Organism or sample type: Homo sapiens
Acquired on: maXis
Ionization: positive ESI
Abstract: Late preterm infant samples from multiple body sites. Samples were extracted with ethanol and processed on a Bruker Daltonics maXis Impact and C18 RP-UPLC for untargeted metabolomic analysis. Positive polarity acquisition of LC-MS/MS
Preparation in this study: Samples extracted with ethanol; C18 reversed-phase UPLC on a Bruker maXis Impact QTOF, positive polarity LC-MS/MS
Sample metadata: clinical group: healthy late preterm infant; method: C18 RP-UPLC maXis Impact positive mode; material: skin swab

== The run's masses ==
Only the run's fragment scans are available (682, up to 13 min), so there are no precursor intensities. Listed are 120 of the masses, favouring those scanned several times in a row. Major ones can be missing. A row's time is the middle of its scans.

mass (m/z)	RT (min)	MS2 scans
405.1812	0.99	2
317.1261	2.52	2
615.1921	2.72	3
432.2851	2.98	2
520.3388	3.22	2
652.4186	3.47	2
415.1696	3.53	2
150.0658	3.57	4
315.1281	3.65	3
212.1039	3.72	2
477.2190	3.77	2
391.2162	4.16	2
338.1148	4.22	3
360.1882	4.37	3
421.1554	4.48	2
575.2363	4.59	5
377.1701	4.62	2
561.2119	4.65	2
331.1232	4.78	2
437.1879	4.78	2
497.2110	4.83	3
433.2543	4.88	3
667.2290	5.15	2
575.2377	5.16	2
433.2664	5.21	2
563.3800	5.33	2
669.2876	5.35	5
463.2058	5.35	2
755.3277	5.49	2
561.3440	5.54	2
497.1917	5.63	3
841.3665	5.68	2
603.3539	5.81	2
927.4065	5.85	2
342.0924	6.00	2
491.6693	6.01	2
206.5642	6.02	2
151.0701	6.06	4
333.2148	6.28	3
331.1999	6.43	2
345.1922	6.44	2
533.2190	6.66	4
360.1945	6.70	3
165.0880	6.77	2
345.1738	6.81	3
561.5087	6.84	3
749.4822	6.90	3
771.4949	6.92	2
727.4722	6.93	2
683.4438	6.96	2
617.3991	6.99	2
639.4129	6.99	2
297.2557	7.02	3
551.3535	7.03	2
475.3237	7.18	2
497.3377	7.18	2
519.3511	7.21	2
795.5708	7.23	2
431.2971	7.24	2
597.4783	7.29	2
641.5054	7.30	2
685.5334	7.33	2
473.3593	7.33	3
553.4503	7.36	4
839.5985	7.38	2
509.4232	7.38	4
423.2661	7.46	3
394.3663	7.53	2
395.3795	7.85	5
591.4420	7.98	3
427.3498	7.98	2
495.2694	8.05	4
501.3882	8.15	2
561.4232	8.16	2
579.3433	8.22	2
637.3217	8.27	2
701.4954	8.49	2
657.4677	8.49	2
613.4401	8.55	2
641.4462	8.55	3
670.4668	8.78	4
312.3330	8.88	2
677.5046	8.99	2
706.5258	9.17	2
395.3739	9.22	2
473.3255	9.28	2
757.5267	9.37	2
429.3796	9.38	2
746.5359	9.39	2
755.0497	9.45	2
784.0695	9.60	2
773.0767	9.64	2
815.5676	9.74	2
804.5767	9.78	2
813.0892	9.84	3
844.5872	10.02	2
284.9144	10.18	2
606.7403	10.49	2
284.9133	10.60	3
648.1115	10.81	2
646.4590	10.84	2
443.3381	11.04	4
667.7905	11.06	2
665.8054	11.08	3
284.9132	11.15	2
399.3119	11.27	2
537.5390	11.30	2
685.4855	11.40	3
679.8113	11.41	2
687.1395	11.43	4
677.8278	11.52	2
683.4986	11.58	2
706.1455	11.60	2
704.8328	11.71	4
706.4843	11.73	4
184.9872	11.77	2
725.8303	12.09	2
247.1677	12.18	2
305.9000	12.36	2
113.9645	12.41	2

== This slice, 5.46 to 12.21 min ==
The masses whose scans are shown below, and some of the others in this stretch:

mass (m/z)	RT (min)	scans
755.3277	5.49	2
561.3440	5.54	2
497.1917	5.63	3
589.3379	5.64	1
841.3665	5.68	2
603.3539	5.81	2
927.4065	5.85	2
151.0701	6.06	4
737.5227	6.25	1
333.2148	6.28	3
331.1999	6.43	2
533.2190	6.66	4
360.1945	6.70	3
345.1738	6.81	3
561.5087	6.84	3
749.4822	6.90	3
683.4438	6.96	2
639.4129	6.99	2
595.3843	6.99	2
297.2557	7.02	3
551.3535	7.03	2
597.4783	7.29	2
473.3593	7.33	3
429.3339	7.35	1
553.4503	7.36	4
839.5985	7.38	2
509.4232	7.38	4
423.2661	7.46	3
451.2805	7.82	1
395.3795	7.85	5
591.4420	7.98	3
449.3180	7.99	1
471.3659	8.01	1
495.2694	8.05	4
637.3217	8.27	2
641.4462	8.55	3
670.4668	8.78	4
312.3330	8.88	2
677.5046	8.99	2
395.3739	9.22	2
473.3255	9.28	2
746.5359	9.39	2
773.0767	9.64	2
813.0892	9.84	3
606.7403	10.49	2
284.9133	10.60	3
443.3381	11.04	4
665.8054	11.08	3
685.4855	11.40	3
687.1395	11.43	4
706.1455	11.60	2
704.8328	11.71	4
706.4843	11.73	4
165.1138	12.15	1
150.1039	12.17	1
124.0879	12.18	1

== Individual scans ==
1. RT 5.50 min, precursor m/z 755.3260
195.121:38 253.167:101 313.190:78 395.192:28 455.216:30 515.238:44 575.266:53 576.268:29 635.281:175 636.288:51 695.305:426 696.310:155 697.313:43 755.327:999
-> Losses from the precursor: C2H4O2 to 695.305, C6H12O6 to 575.266. No formula scored well. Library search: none.

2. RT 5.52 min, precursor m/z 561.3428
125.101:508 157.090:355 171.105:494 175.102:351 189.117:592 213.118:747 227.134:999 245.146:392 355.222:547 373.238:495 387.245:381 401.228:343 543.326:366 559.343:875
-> No formula scored well. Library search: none.

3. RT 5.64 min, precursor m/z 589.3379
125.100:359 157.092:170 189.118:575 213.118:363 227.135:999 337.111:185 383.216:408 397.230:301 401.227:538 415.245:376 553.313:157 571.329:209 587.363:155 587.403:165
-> Losses from the precursor: H2O to 571.329, 2 H2O to 553.313. No formula scored well. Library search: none.

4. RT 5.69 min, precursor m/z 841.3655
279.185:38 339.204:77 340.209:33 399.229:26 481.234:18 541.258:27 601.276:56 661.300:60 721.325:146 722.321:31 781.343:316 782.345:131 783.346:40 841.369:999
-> Losses from the precursor: C2H4O2 to 781.343, C6H12O6 to 661.300. No formula scored well. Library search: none.

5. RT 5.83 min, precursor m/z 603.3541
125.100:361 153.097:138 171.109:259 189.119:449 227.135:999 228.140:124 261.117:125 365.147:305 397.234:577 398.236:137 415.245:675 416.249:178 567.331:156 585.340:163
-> C33H44FN8O2+ fits the precursor's mass; [M+H]+ of C33H43FN8O2. Structure not assigned.
Fragment ions:
- 261.117: C13H14FN4O+
- 365.147: C17H17N8O2+
- 585.340: C33H42FN8O+ (H2O lost)

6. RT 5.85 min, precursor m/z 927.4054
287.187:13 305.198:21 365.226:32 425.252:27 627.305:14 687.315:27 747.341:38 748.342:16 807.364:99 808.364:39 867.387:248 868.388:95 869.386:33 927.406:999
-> Losses from the precursor: C2H4O2 to 867.387, C6H12O6 to 747.341. No formula scored well. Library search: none.

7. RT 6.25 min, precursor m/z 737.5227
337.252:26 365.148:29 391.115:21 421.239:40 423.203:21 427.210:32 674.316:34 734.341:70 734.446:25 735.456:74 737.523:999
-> Best ion formula, uncertain: C42H73O10+. This ion alone may not settle the call.

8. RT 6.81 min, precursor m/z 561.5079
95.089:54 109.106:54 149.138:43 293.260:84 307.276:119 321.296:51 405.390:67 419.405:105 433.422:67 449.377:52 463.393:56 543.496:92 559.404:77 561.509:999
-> Losses from the precursor: H2O to 543.496. Candidate ion formulas, none certain: C34H65N4O2+ 0.11. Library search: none.

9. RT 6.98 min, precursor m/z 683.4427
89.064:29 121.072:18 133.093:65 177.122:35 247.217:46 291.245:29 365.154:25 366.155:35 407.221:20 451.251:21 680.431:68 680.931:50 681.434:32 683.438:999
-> Best ion formula, uncertain: C35H64NaO11+. This scan alone may not settle the call.

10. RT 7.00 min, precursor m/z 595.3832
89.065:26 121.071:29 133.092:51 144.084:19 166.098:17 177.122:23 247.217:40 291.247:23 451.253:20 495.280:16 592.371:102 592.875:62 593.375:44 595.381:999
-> Best ion formula, uncertain: C31H56NaO9+. This scan alone may not settle the call.

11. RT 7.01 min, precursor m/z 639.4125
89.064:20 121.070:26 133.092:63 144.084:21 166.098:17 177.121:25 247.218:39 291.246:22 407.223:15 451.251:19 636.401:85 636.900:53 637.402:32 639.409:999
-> Best ion formula, uncertain: C33H60NaO10+. This scan alone may not settle the call.

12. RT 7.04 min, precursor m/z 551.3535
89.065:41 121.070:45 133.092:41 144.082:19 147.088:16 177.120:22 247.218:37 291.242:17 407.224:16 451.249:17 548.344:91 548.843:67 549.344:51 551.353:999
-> Best ion formula, uncertain: C29H52NaO8+. This ion alone may not settle the call.

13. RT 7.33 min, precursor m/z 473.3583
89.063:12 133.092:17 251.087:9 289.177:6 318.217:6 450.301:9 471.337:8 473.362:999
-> Best ion formula, uncertain: C30H49O4+. This scan alone may not settle the call.

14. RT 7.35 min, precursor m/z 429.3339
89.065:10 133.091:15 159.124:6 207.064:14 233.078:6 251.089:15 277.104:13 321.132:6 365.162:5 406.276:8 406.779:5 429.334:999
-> Best ion formula, uncertain: C23H45N2O5+. This ion alone may not settle the call.

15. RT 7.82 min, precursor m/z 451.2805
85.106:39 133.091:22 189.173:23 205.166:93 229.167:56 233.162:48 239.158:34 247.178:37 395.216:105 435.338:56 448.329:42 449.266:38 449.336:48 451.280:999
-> The ion is C27H40NaO4+. This ion alone may not settle the call.

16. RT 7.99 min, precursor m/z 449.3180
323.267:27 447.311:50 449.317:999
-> Best ion formula, uncertain: C29H46KO+. This ion alone may not settle the call.

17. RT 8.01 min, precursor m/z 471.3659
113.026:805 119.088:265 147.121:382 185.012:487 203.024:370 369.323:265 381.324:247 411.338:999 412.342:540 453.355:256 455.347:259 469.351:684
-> Best ion formula, uncertain: C27H51O6+. This scan alone may not settle the call.

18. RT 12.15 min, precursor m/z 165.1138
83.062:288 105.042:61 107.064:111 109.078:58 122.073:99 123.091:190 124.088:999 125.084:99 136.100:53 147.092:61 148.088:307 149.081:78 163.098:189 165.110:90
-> The ion is C8H13N4+.
Fragment ions:
- 83.062: C4H7N2+ (C4H6N2 lost)
- 122.073: C6H8N3+ (C2H5N lost)
- 123.091: C7H11N2+ (CH2N2 lost)
- 124.088: C6H10N3+ (C2H3N lost)
- 125.084: C5H9N4+ (C3H4 lost)
- 148.088: C8H10N3+ (NH3 lost)
- 149.081: C7H9N4+ (CH4 lost)

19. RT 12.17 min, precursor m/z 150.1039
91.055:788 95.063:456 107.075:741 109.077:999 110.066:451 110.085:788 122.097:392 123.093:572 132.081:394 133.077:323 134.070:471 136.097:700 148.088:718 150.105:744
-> The ion is C8H12N3+.
Fragment ions:
- 91.055: C7H7+ (CH5N3 lost)
- 109.077: C6H9N2+ (C2H3N lost)
- 123.093: C7H11N2+ (HCN lost)
- 133.077: C8H9N2+ (NH3 lost)
- 134.070: C7H8N3+ (CH4 lost)
- 150.105: C8H12N3+ (precursor)

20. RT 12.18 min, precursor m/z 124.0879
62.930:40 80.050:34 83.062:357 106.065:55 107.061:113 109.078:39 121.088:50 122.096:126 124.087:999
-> The ion is C6H10N3+. Likely class: Diazines.
Fragment ions:
- 80.050: C5H6N+ (CH4N2 lost)
- 83.062: C4H7N2+ (C2H3N lost)
- 107.061: C6H7N2+ (NH3 lost)
- 124.087: C6H10N3+ (precursor)

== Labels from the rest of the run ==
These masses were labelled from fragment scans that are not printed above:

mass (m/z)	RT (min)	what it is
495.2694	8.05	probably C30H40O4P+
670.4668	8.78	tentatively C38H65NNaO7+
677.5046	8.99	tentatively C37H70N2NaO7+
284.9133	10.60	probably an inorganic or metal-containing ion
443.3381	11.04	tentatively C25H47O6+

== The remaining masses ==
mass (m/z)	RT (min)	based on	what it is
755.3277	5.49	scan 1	unknown
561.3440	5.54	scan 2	unknown
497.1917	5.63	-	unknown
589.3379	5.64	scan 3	unknown
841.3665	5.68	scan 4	unknown
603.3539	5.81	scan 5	probably C33H43FN8O2 [M+H]+
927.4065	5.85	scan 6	unknown
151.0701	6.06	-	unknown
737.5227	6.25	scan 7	tentatively C42H73O10+
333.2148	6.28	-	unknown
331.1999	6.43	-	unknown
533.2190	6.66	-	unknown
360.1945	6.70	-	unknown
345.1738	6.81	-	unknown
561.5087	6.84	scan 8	unknown
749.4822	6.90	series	probably an ethoxylated polymer, in a series with steps of C2H4O
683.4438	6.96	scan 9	tentatively C35H64NaO11+, in a PEG-type series, so probably a contaminant
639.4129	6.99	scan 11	tentatively C33H60NaO10+, in a PEG-type series, so probably a contaminant
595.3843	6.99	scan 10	tentatively C31H56NaO9+, in a PEG-type series, so probably a contaminant
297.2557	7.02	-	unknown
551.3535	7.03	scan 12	tentatively C29H52NaO8+
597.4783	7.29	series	probably an ethoxylated polymer, in a series with steps of C2H4O
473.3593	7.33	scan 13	tentatively C30H49O4+
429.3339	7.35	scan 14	tentatively C23H45N2O5+
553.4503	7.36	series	probably an ethoxylated polymer, in a series with steps of C2H4O
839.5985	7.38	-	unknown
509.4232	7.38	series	probably an ethoxylated polymer, in a series with steps of C2H4O
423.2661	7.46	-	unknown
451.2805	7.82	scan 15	probably C27H40NaO4+
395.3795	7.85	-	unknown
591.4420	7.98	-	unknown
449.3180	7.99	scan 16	tentatively C29H46KO+
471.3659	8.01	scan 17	tentatively C27H51O6+
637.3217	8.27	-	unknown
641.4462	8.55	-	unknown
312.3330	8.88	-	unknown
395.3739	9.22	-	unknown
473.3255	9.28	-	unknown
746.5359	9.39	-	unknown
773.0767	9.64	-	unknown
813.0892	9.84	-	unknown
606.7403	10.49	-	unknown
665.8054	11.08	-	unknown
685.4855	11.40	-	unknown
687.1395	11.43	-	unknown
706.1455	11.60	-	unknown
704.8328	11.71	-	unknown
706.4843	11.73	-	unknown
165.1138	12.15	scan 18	C8H13N4+
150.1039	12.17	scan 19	C8H12N3+
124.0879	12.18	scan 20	C6H10N3+